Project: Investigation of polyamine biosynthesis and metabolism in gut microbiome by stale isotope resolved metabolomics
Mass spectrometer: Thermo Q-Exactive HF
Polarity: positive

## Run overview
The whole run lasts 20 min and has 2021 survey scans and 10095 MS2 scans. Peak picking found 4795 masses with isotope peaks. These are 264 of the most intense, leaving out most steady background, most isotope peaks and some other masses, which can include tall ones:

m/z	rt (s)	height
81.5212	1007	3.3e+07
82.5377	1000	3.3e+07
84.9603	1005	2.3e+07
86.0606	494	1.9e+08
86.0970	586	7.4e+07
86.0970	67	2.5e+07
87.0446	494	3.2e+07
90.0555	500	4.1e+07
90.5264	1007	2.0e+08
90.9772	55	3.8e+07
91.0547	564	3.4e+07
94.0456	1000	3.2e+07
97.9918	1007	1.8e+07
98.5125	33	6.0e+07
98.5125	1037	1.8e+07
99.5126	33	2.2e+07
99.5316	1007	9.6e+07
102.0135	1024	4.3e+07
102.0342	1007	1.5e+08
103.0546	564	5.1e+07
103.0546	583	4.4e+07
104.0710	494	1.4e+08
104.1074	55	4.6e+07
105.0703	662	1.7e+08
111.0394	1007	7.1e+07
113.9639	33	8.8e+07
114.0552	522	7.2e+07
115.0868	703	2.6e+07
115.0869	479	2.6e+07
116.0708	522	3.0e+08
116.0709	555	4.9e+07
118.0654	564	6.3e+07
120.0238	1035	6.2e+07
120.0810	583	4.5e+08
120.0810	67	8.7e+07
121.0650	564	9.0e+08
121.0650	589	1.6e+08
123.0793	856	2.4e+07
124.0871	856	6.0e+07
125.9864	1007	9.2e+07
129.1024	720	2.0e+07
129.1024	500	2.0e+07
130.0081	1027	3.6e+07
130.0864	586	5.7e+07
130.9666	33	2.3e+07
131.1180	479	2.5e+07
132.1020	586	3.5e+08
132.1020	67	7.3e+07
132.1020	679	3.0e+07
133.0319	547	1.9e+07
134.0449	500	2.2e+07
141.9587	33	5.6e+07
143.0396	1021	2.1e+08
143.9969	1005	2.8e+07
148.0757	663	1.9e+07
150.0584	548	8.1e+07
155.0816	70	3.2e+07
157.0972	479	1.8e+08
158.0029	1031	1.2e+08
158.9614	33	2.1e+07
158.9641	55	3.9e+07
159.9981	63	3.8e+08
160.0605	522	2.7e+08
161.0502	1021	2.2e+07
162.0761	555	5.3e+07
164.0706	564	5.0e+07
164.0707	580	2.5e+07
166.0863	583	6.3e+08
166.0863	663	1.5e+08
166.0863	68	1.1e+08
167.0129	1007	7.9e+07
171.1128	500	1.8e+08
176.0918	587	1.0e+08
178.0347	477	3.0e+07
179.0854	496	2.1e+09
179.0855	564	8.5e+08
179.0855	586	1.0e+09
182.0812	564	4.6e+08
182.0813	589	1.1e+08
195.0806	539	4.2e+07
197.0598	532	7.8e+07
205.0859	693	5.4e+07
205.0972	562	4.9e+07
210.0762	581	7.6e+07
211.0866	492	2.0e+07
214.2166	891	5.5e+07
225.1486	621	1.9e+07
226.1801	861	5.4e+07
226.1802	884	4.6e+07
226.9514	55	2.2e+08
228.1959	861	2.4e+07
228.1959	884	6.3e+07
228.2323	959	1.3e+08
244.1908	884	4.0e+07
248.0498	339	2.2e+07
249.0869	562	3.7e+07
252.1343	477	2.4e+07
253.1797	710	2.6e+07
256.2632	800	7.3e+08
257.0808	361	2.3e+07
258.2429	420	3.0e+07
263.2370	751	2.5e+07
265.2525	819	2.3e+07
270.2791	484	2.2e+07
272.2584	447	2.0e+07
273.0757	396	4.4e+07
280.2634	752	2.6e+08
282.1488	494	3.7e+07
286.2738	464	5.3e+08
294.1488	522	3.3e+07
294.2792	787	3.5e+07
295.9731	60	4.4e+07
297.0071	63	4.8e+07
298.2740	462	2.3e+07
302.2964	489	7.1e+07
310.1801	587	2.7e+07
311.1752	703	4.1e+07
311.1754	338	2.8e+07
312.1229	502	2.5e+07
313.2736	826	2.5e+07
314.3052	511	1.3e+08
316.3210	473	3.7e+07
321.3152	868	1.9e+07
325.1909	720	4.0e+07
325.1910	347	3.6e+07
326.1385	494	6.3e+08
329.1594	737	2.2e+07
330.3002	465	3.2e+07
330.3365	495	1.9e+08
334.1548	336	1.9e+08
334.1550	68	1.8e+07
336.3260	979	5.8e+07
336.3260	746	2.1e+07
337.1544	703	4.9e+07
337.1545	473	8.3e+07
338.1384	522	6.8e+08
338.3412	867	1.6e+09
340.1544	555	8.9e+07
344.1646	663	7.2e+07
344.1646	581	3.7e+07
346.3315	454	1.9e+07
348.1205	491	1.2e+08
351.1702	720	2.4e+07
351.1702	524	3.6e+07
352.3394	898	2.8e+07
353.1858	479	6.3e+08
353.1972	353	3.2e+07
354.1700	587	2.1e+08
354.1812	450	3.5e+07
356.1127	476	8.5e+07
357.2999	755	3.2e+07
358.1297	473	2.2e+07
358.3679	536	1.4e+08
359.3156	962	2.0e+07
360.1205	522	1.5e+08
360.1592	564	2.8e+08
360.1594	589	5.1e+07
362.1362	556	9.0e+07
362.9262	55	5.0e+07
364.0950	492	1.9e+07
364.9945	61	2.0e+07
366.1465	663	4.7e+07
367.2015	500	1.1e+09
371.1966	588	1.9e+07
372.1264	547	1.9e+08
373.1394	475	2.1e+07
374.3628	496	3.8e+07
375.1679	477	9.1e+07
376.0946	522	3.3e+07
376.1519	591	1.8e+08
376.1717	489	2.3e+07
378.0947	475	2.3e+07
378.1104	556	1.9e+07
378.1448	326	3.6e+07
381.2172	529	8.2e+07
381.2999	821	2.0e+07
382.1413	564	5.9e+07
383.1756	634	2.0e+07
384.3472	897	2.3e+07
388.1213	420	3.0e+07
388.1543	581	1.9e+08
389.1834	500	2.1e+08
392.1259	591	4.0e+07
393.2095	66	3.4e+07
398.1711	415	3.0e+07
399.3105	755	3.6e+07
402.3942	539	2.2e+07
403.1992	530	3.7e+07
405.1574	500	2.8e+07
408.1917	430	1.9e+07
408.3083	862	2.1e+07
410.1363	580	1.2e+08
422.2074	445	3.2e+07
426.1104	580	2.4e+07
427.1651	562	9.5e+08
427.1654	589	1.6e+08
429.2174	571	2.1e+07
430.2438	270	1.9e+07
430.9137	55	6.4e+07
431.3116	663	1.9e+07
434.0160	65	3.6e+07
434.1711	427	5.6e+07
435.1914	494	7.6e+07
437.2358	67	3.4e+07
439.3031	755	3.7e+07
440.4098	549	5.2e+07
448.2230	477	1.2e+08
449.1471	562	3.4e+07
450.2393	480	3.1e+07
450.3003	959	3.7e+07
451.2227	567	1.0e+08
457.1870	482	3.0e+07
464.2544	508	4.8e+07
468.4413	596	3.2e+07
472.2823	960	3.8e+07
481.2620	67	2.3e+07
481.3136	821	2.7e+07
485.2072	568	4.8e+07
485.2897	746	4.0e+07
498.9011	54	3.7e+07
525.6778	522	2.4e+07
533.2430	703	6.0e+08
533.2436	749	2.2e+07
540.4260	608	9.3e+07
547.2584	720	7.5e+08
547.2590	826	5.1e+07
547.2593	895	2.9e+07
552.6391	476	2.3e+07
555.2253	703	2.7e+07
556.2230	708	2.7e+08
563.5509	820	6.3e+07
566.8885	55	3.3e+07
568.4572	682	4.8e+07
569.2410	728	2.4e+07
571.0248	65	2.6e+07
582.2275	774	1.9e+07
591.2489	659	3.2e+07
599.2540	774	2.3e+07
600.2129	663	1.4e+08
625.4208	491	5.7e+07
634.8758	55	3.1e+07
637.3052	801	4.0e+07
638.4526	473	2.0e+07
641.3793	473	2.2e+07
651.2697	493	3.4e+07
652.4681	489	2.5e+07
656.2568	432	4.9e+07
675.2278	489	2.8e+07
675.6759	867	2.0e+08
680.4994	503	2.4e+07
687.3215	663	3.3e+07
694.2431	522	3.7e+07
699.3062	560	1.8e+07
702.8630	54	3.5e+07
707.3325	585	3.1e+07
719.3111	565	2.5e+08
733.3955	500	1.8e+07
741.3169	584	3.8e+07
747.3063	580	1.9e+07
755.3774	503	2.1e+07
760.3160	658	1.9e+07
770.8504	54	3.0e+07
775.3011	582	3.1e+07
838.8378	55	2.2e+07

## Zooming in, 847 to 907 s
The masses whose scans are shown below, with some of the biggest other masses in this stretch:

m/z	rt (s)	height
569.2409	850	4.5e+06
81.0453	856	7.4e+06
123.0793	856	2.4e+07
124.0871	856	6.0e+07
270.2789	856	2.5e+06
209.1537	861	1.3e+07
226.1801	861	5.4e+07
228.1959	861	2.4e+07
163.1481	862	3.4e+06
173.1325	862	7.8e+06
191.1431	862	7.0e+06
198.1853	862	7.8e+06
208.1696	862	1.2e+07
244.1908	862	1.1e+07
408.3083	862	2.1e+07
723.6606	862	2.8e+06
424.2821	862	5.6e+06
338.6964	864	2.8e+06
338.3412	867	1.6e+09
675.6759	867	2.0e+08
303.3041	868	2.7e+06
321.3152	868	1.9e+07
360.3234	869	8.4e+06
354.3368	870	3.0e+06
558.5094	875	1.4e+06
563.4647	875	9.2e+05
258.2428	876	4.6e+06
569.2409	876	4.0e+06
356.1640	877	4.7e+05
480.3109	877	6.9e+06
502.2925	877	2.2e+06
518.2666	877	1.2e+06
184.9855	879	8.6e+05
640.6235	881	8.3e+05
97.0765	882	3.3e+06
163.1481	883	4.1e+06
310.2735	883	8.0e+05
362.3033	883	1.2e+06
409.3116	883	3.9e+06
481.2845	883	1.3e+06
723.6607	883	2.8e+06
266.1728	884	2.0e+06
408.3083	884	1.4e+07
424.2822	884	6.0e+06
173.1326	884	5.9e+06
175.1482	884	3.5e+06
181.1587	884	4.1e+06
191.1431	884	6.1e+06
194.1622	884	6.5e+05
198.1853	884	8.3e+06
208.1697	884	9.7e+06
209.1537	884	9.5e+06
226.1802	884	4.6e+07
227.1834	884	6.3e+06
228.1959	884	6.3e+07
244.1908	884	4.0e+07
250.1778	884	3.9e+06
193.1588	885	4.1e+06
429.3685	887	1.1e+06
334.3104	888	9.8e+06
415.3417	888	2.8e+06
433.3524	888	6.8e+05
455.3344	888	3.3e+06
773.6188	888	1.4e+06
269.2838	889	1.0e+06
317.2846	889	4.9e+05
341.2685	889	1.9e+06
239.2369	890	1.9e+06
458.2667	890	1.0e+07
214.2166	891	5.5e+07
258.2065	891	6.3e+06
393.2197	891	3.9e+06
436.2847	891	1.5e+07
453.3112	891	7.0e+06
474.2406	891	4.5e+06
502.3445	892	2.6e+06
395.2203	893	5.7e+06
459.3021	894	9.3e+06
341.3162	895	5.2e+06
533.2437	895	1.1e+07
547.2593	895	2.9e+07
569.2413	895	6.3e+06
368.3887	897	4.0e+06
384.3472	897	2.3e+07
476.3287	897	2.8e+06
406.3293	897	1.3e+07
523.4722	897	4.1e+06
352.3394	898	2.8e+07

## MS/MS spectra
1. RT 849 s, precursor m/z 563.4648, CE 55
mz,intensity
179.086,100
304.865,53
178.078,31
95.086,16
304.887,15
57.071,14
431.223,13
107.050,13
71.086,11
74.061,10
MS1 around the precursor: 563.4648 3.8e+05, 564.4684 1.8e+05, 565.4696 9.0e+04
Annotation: Small ions: 107.050 C7H7O+, 95.086 C7H11+, 74.061 C3H8NO+. Formula: undetermined. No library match.

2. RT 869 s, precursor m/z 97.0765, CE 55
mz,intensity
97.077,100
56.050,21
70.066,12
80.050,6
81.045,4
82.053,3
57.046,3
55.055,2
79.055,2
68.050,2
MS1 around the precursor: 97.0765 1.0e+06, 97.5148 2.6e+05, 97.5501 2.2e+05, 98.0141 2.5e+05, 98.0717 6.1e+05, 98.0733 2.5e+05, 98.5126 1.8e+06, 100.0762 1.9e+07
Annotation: Neutral losses: NH3 to 80.050, HCN to 70.066. Small ions: 81.045 C4H5N2+, 80.050 C5H6N+, 70.066 C4H8N+, 68.050 C4H6N+. Formula: undetermined. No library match.

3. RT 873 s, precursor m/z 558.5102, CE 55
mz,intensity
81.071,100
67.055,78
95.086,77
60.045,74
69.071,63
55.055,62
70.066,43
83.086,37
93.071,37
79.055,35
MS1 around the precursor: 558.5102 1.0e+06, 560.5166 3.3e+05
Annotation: Formula candidates: C33H68NO5+ 0.58. If C33H68NO5+: assigned product ions: 95.086 C7H11+, 93.071 C7H9+, 83.086 C6H11+, 81.071 C6H9+, 79.055 C6H7+, 69.071 C5H9+, 67.055 C5H7+, 55.055 C4H7+. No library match.

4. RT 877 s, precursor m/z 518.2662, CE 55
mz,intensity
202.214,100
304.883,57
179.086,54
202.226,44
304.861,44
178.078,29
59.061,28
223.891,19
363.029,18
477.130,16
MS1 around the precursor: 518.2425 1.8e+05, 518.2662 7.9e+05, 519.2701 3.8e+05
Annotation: Tentative composition C30H41KNO4+. Another ion of the same compound would help confirm this. Some main peaks are unassigned, so the spectrum may be mixed.

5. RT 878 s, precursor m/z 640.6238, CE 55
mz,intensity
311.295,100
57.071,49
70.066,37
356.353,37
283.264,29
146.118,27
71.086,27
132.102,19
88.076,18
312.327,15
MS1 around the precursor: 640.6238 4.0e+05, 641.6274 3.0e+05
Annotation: Tentative composition C40H82NO4+. (p = 0.79).
Fragment ions: m/z 312.327 C20H42NO+ | m/z 283.264 C18H35O2+ | m/z 146.118 C7H16NO2+ | m/z 132.102 C6H14NO2+ | m/z 88.076 C4H10NO+ | m/z 71.086 C5H11+ | m/z 70.066 C4H8N+ | m/z 57.071 C4H9+

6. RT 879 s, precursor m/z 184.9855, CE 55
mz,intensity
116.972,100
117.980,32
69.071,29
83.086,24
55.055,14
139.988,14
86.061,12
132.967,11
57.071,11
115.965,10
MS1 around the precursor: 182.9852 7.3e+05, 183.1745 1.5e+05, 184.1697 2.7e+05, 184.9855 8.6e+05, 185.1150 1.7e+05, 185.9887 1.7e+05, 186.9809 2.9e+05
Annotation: Formula: undetermined. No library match.

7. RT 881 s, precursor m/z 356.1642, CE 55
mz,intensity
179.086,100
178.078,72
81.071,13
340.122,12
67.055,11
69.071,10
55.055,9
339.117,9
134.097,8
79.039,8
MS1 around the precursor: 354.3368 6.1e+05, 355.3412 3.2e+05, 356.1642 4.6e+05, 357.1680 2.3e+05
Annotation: Small ions: 134.097 C9H12N+, 81.071 C6H9+, 79.039 C2H7O3+, 69.071 C5H9+. Formula: undetermined. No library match.

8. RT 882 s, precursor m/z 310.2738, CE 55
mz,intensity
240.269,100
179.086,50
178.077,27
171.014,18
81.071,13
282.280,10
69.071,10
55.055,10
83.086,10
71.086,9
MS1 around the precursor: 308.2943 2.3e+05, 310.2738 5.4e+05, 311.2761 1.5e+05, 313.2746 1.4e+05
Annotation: Tentative composition C19H36NO2+.

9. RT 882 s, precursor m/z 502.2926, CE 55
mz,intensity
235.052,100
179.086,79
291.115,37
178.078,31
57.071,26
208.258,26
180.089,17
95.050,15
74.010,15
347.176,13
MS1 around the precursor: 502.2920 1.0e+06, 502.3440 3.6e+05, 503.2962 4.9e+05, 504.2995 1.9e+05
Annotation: Appears at about the same time as scan 4, and the two masses fit one molecule, C30H41NO4, as [M+K]+ there and [M+Na]+ here. That would make the ion C30H41NNaO4+.
Fragment ions: m/z 179.086 C14H11+ | m/z 178.078 C14H10+• | m/z 95.050 C6H7O+ | m/z 57.071 C4H9+

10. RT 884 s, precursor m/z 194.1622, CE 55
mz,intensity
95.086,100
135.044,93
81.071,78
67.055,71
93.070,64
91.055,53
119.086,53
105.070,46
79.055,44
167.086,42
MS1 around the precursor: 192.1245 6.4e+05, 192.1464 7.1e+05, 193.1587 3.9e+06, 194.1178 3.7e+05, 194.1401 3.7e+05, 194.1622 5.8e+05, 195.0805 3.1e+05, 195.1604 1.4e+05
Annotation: Formula: undetermined. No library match. The spectrum may be mixed.

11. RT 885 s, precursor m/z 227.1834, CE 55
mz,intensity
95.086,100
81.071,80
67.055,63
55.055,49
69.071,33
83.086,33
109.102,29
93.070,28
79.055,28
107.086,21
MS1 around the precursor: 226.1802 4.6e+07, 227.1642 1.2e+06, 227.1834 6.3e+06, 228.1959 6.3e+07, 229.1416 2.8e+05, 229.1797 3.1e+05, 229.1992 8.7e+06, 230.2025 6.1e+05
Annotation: The ion is C13H24NO2+. What was isolated is the M+1 isotope of that ion. (p = 0.98)

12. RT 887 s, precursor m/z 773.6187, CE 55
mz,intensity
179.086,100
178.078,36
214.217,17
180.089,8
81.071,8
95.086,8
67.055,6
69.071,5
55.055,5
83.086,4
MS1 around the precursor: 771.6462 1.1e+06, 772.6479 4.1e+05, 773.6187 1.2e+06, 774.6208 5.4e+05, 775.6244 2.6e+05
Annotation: Small ions: 95.086 C7H11+, 81.071 C6H9+, 69.071 C5H9+, 67.055 C5H7+. Formula: undetermined. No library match.

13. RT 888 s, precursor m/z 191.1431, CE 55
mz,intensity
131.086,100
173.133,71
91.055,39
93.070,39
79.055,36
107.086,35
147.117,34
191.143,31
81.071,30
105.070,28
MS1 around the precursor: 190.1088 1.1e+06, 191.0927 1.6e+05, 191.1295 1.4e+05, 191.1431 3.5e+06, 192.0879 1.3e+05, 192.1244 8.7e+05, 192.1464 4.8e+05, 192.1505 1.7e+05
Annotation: The ion is C13H19O+. (p = 1.00).
Fragment ions: m/z 191.143 C13H19O+ precursor | m/z 173.133 C13H17+ loss of H2O | m/z 147.117 C11H15+ loss of C2H4O | m/z 131.086 C10H11+ loss of C3H8O | m/z 107.086 C8H11+ loss of C5H8O | m/z 105.070 C8H9+ loss of C5H10O | m/z 93.070 C7H9+ loss of C6H10O | m/z 91.055 C7H7+ loss of C6H12O | m/z 81.071 C6H9+ loss of C7H10O | m/z 79.055 C6H7+ loss of C7H12O

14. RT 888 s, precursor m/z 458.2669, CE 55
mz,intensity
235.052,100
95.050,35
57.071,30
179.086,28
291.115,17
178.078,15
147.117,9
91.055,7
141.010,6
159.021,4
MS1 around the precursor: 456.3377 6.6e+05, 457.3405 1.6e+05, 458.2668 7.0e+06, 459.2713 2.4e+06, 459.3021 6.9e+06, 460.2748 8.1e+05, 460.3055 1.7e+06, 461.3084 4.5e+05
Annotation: Ion C28H37NNaO3+, likely [M+Na]+ of C28H37NO3; structure open. Another ion of the same compound would help confirm this. (p = 0.71).
Fragment ions: m/z 179.086 C14H11+ | m/z 178.078 C14H10+• | m/z 147.117 C11H15+ | m/z 95.050 C6H7O+ | m/z 91.055 C7H7+ | m/z 57.071 C4H9+

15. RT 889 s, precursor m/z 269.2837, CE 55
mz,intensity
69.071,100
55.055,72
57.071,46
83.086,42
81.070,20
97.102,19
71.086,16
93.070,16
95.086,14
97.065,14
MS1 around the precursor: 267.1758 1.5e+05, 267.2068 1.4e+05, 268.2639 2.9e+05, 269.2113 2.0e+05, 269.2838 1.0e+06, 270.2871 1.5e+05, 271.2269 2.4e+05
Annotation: Ion C18H37O+, likely [M+H]+ of C18H36O; structure open. (p = 0.80).
Fragment ions: m/z 97.102 C7H13+ loss of C11H24O | m/z 95.086 C7H11+ | m/z 83.086 C6H11+ loss of C12H26O | m/z 81.070 C6H9+ | m/z 71.086 C5H11+ loss of C13H26O | m/z 69.071 C5H9+ | m/z 57.071 C4H9+ | m/z 55.055 C4H7+

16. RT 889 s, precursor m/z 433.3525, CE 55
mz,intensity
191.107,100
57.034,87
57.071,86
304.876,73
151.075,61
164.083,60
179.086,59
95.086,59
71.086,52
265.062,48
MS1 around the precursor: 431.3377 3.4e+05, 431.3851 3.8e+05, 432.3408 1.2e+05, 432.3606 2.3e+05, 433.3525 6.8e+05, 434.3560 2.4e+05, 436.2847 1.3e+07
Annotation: Tentative composition C24H49O6+. (p = 0.60).
Chance of each structure for C24H48O6 [M+H]+: 3-(2,3-Dihydroxypropoxy)-2-hydroxypropyl stearate, CCCCCCCCCCCCCCCCCC(=O)OCC(O)COCC(O)CO: 0.31 | [2-(2,3-dihydroxypropoxy)-3-hydroxypropyl] octadecanoate, CCCCCCCCCCCCCCCCCC(=O)OCC(CO)OCC(O)CO: 0.14 | something else: 0.55
Fragment ions: m/z 191.107 C12H15O2+ | m/z 164.083 C10H12O2+• | m/z 151.075 C9H11O2+ | m/z 95.086 C7H11+ | m/z 71.086 C5H11+ | m/z 57.071 C4H9+ | m/z 57.034 C3H5O+

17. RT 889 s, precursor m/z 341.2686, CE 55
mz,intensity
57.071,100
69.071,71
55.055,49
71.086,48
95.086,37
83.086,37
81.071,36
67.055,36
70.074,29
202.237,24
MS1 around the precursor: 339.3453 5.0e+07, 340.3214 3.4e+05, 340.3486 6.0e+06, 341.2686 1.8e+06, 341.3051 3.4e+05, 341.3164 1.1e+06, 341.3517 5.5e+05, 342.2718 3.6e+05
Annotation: The ion is C20H37O4+. (p = 0.96).
Fragment ions: m/z 95.086 C7H11+ | m/z 83.086 C6H11+ | m/z 81.071 C6H9+ | m/z 71.086 C5H11+ | m/z 69.071 C5H9+ | m/z 67.055 C5H7+ | m/z 57.071 C4H9+ | m/z 55.055 C4H7+

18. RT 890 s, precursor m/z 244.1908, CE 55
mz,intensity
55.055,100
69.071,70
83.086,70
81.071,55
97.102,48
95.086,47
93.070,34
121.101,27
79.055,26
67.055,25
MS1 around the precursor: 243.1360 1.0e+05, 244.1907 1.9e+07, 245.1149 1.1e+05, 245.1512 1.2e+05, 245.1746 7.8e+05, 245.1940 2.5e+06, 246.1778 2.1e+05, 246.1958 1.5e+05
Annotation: The ion is C13H26NO3+. (p = 1.00).
Fragment ions: m/z 121.101 C9H13+ | m/z 97.102 C7H13+ loss of C6H13NO3 | m/z 95.086 C7H11+ loss of C6H15NO3 | m/z 93.070 C7H9+ | m/z 83.086 C6H11+ loss of C7H15NO3 | m/z 81.071 C6H9+ loss of C7H17NO3 | m/z 79.055 C6H7+ | m/z 69.071 C5H9+ loss of C8H17NO3 | m/z 67.055 C5H7+ loss of C8H19NO3 | m/z 55.055 C4H7+ loss of C9H19NO3

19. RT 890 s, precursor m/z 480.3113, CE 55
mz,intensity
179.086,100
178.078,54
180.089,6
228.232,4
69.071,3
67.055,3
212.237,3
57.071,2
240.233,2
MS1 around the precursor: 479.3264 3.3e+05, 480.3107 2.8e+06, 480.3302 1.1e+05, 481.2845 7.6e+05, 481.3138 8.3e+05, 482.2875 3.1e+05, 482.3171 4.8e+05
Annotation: Comes out with scan 9, and together they fit one molecule, C30H41NO4, as [M+Na]+ there and [M+H]+ here. The ion is then C30H42NO4+.
Fragment ions: m/z 228.232 C14H30NO+ | m/z 179.086 C14H11+ | m/z 178.078 C14H10+•

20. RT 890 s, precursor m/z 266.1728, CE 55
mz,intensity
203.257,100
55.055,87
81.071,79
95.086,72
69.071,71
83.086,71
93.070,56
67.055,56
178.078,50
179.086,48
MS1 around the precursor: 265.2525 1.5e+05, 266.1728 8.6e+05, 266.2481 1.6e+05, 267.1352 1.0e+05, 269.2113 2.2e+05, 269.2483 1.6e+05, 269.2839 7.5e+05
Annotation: Comes out with scan 18, and the two masses fit one molecule, C13H25NO3, as [M+H]+ there and [M+Na]+ here. So this ion is probably C13H25NNaO3+.
Fragment ions: m/z 95.086 C7H11+ loss of C6H14NNaO3 | m/z 93.070 C7H9+ | m/z 83.086 C6H11+ loss of C7H14NNaO3 | m/z 81.071 C6H9+ loss of C7H16NNaO3 | m/z 69.071 C5H9+ loss of C8H16NNaO3 | m/z 67.055 C5H7+ loss of C8H18NNaO3 | m/z 55.055 C4H7+

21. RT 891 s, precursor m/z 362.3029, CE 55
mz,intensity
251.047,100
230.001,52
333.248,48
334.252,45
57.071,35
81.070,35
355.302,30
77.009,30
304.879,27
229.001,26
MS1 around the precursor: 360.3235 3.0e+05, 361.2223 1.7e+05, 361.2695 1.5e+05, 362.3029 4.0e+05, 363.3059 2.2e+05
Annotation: Small ions: 81.070 C6H9+. Formula: undetermined. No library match.

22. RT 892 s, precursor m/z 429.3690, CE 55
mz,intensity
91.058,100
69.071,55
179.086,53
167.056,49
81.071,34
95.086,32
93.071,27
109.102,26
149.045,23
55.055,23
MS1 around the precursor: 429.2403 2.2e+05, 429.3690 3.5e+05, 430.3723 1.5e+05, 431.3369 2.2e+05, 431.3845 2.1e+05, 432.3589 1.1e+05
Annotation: Small ions: 149.045 C5H9O5+, 109.102 C8H13+, 95.086 C7H11+, 93.071 C7H9+, 81.071 C6H9+, 69.071 C5H9+. Formula: undetermined. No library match.

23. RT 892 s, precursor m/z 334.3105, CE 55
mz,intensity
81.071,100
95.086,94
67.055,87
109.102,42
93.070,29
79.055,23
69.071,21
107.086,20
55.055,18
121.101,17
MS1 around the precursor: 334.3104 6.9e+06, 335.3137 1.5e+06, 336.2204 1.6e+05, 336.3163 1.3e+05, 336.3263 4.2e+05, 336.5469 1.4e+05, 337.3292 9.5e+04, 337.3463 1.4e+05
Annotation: The ion is C22H40NO+. (p = 1.00). Class: Fatty Acyls.
Fragment ions: m/z 121.101 C9H13+ | m/z 109.102 C8H13+ | m/z 107.086 C8H11+ | m/z 95.086 C7H11+ | m/z 93.070 C7H9+ | m/z 81.071 C6H9+ | m/z 79.055 C6H7+ | m/z 69.071 C5H9+ | m/z 67.055 C5H7+ | m/z 55.055 C4H7+

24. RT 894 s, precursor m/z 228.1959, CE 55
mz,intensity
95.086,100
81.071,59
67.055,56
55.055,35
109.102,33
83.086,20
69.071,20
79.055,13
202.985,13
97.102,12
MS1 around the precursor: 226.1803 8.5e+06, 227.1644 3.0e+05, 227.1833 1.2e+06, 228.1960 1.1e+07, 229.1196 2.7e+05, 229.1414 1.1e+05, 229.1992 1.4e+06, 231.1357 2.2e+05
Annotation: The ion is C13H26NO2+. (p = 1.00).
Fragment ions: m/z 109.102 C8H13+ loss of C5H13NO2 | m/z 97.102 C7H13+ loss of C6H13NO2 | m/z 95.086 C7H11+ loss of C6H15NO2 | m/z 83.086 C6H11+ loss of C7H15NO2 | m/z 81.071 C6H9+ loss of C7H17NO2 | m/z 79.055 C6H7+ | m/z 69.071 C5H9+ loss of C8H17NO2 | m/z 67.055 C5H7+ loss of C8H19NO2 | m/z 55.055 C4H7+ loss of C9H19NO2

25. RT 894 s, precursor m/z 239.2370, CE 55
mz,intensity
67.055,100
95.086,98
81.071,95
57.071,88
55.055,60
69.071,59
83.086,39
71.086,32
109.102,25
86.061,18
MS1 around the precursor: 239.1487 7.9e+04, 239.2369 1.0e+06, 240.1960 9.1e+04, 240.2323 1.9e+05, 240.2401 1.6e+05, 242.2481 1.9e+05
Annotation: The ion is C16H31O+. (p = 1.00). Class: Fatty Acyls.
Fragment ions: m/z 109.102 C8H13+ loss of C8H18O | m/z 95.086 C7H11+ loss of C9H20O | m/z 83.086 C6H11+ loss of C10H20O | m/z 81.071 C6H9+ loss of C10H22O | m/z 71.086 C5H11+ loss of C11H20O | m/z 69.071 C5H9+ loss of C11H22O | m/z 67.055 C5H7+ loss of C11H24O | m/z 57.071 C4H9+ loss of C12H22O | m/z 55.055 C4H7+ loss of C12H24O

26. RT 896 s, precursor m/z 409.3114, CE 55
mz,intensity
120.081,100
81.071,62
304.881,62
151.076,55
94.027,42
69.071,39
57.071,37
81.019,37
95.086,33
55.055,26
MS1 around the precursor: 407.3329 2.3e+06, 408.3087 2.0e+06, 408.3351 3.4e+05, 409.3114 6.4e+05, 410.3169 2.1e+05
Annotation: Small ions: 120.081 C8H10N+, 95.086 C7H11+, 81.071 C6H9+, 69.071 C5H9+. Formula: undetermined. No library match.

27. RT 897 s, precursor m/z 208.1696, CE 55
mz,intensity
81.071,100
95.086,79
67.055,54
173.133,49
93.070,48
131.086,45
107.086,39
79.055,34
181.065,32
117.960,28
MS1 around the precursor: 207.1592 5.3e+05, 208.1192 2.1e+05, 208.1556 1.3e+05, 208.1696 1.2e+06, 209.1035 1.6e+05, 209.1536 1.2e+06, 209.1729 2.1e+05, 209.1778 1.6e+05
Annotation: Comes out with scan 13, and together they fit one molecule, C13H18O, as [M+H]+ there and [M+NH4]+ here. The ion is then C13H22NO+.
Fragment ions: m/z 173.133 C13H17+ loss of H2O + NH3 | m/z 131.086 C10H11+ | m/z 107.086 C8H11+ loss of C5H11NO | m/z 95.086 C7H11+ loss of C6H11NO | m/z 93.070 C7H9+ loss of C6H13NO | m/z 81.071 C6H9+ loss of C7H13NO | m/z 79.055 C6H7+ loss of C7H15NO | m/z 67.055 C5H7+ loss of C8H15NO

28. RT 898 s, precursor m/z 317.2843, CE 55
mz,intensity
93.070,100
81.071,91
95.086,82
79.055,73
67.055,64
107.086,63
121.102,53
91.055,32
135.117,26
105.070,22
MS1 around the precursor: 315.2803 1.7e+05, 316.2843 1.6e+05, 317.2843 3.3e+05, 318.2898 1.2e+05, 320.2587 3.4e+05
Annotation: The ion is C22H37O+. (p = 1.00).
Fragment ions: m/z 135.117 C10H15+ loss of C12H22O | m/z 121.102 C9H13+ loss of C13H24O | m/z 107.086 C8H11+ | m/z 105.070 C8H9+ | m/z 95.086 C7H11+ | m/z 93.070 C7H9+ | m/z 91.055 C7H7+ | m/z 81.071 C6H9+ | m/z 79.055 C6H7+ | m/z 67.055 C5H7+

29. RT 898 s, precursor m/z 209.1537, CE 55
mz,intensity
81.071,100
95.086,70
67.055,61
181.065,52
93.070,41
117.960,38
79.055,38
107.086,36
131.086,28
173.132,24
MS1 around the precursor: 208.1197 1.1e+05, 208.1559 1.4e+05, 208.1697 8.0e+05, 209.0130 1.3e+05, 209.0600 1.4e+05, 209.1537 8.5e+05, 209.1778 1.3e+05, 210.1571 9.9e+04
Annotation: The ion is C13H21O2+. (p = 1.00).
Fragment ions: m/z 173.132 C13H17+ loss of 2 H2O | m/z 131.086 C10H11+ | m/z 107.086 C8H11+ loss of C5H10O2 | m/z 95.086 C7H11+ loss of C6H10O2 | m/z 93.070 C7H9+ loss of C6H12O2 | m/z 81.071 C6H9+ loss of C7H12O2 | m/z 79.055 C6H7+ loss of C7H14O2 | m/z 67.055 C5H7+ loss of C8H14O2

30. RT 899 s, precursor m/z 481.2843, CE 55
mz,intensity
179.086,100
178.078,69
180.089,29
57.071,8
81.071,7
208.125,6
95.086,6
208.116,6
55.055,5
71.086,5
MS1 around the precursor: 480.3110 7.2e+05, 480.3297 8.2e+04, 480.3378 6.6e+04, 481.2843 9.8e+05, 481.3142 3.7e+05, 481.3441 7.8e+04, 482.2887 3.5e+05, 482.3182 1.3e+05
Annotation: Small ions: 95.086 C7H11+, 81.071 C6H9+. Formula: undetermined. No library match.

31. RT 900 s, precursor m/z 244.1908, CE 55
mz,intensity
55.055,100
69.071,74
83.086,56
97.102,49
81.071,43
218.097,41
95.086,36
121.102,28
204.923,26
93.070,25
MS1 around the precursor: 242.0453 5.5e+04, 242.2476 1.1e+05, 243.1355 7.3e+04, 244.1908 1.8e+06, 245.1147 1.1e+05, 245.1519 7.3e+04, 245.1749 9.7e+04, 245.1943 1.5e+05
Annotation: The ion is C13H26NO3+. (p = 1.00).
Fragment ions: m/z 121.102 C9H13+ | m/z 97.102 C7H13+ loss of C6H13NO3 | m/z 95.086 C7H11+ loss of C6H15NO3 | m/z 93.070 C7H9+ | m/z 83.086 C6H11+ loss of C7H15NO3 | m/z 81.071 C6H9+ loss of C7H17NO3 | m/z 69.071 C5H9+ loss of C8H17NO3 | m/z 55.055 C4H7+ loss of C9H19NO3

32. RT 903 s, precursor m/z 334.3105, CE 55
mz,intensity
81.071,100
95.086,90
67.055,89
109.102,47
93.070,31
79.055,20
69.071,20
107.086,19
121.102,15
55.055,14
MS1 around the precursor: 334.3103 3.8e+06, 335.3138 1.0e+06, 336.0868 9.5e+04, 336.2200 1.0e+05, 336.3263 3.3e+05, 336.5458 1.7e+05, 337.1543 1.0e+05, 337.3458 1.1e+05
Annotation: The ion is C22H40NO+. (p = 1.00).
Fragment ions: m/z 121.102 C9H13+ | m/z 109.102 C8H13+ | m/z 107.086 C8H11+ | m/z 95.086 C7H11+ | m/z 93.070 C7H9+ | m/z 81.071 C6H9+ | m/z 79.055 C6H7+ | m/z 69.071 C5H9+ | m/z 67.055 C5H7+ | m/z 55.055 C4H7+

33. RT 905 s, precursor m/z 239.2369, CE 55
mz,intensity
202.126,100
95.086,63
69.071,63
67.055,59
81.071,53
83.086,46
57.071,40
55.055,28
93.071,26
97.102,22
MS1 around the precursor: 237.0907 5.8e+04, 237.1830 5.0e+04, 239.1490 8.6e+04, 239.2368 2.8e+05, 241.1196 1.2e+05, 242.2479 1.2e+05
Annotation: Ion C16H31O+, likely [M+H]+ of C16H30O; structure open. (p = 0.86).
Chance of each structure for C16H30O [M+H]+: Muscone, CC1CCCCCCCCCCCCC(=O)C1: 0.28 | Hexadec-8-en-2-one, CCCCCCCC=CCCCCCC(C)=O: 0.08 | 13-Methylpentadec-8-en-2-one, CCC(C)CCCC=CCCCCCC(C)=O: 0.06 | something else: 0.58
Fragment ions: m/z 97.102 C7H13+ loss of C9H18O | m/z 95.086 C7H11+ loss of C9H20O | m/z 93.071 C7H9+ | m/z 83.086 C6H11+ loss of C10H20O | m/z 81.071 C6H9+ loss of C10H22O | m/z 69.071 C5H9+ loss of C11H22O | m/z 67.055 C5H7+ loss of C11H24O | m/z 57.071 C4H9+ loss of C12H22O | m/z 55.055 C4H7+ loss of C12H24O

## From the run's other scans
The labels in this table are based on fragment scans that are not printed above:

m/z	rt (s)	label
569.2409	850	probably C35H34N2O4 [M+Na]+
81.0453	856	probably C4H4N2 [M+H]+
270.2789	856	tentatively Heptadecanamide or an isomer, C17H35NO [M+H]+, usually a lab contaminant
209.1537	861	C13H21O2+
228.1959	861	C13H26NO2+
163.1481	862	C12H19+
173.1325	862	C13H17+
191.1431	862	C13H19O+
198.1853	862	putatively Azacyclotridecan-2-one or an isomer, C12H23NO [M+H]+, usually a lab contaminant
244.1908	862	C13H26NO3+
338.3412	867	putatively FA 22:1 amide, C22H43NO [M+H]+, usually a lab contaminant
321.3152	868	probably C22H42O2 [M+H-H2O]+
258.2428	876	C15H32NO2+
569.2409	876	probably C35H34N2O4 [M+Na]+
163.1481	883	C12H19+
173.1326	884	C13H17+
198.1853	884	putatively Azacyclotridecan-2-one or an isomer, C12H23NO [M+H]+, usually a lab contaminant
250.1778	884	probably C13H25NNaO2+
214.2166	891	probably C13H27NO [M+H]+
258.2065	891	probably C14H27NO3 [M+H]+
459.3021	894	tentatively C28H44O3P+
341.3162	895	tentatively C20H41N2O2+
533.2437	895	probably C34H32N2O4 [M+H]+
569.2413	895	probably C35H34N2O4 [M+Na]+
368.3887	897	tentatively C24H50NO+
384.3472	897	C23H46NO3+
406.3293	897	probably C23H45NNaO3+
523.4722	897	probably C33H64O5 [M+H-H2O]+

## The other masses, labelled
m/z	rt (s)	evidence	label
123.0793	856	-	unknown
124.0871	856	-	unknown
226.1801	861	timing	probably [M+H-H2O]+ of the molecule that gives 244.1908 (C13H25NO3)
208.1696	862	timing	probably [M+H-2H2O]+ of the molecule that gives 244.1908 (C13H25NO3)
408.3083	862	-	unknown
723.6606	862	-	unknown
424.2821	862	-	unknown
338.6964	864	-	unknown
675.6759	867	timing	probably [2M+H]+ of the molecule that gives 338.3412 (putatively FA 22:1 amide), usually a lab contaminant
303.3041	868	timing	probably [M+H-2H2O]+ of the molecule that gives 321.3152 (C22H42O2)
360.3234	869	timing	probably [M+Na]+ of the molecule that gives 338.3412 (putatively FA 22:1 amide), usually a lab contaminant
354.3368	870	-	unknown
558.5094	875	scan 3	unknown
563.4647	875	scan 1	unknown
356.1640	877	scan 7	unknown
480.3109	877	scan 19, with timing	probably [M+H]+ of the molecule that gives 502.2925 (C30H41NO4)
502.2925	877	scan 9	probably C30H41NO4 [M+Na]+
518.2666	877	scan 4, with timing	probably [M+K]+ of the molecule that gives 502.2925 (C30H41NO4)
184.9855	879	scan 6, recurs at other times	unknown (perhaps background, or a peak's tail)
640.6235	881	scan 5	tentatively C40H82NO4+
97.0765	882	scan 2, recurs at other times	unknown (perhaps background, or a peak's tail)
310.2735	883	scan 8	tentatively C19H36NO2+
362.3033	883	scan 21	unknown
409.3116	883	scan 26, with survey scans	probably an isotope peak of 408.3083
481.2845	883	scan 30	unknown
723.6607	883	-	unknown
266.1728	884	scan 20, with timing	probably [M+Na]+ of the molecule that gives 244.1908 (C13H25NO3)
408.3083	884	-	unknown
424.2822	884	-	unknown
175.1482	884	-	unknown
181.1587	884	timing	probably [M+H-NH3]+ of the molecule that gives 198.1853 (putatively Azacyclotridecan-2-one or an isomer), usually a lab contaminant
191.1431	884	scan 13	C13H19O+
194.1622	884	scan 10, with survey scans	probably an isotope peak of 193.1588
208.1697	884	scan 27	C13H22NO+
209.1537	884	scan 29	C13H21O2+
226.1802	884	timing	probably [M+H-H2O]+ of the molecule that gives 244.1908 (C13H25NO3)
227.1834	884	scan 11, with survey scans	probably an isotope peak of 226.1802
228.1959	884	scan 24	C13H26NO2+
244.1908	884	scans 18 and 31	C13H26NO3+, which with 266.1728 and 226.1802 fits [M+H]+ of C13H25NO3
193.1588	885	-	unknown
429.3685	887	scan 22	unknown
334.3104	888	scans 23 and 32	C22H40NO+
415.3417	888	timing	probably [M+H-H2O]+ of the molecule that gives 433.3524 (tentatively C24H48O6)
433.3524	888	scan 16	tentatively C24H49O6+, which with 455.3344 and 415.3417 fits [M+H]+ of C24H48O6
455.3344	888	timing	probably [M+Na]+ of the molecule that gives 433.3524 (tentatively C24H48O6)
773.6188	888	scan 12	unknown
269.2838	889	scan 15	probably C18H36O [M+H]+
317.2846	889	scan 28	C22H37O+
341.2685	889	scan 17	C20H37O4+
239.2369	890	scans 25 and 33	probably C16H30O [M+H]+
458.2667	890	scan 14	probably C28H37NO3 [M+Na]+
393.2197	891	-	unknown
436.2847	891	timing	probably [M+H]+ of the molecule that gives 458.2667 (C28H37NO3)
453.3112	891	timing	probably [M+NH4]+ of the molecule that gives 458.2667 (C28H37NO3)
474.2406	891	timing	probably [M+K]+ of the molecule that gives 458.2667 (C28H37NO3)
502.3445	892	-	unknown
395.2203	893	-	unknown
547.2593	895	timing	probably [M+H]+ of the molecule that gives 569.2413 (C35H34N2O4)
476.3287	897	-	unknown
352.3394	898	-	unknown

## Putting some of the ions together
- At 862 s, 3 masses probably come from one molecule, C13H25NO3: 244.1908 [M+H]+, 226.1801 [M+H-H2O]+ and 208.1696 [M+H-2H2O]+.
- At 867 s, 3 masses probably come from one molecule, putatively FA 22:1 amide (C22H43NO), usually a lab contaminant: 338.3412 [M+H]+, 360.3234 [M+Na]+ and 675.6759 [2M+H]+.
- At 868 s, 2 masses probably come from one molecule, C22H42O2: 321.3152 [M+H-H2O]+ and 303.3041 [M+H-2H2O]+.
- At 877 s, 3 masses probably come from one molecule, C30H41NO4: 502.2925 [M+Na]+, 480.3109 [M+H]+ and 518.2666 [M+K]+.
- At 884 s, 2 masses probably come from one molecule, putatively Azacyclotridecan-2-one or an isomer (C12H23NO), usually a lab contaminant: 198.1853 [M+H]+ and 181.1587 [M+H-NH3]+.
- At 884 s, 3 masses probably come from one molecule, C13H25NO3: 244.1908 [M+H]+, 266.1728 [M+Na]+ and 226.1802 [M+H-H2O]+.
- At 888 s, 3 masses probably come from one molecule, C24H48O6: 433.3524 [M+H]+, 455.3344 [M+Na]+ and 415.3417 [M+H-H2O]+.
- At 890 s, 4 masses probably come from one molecule, C28H37NO3: 458.2667 [M+Na]+, 436.2847 [M+H]+, 453.3112 [M+NH4]+ and 474.2406 [M+K]+.
- At 895 s, 2 masses probably come from one molecule, C35H34N2O4: 569.2413 [M+Na]+ and 547.2593 [M+H]+.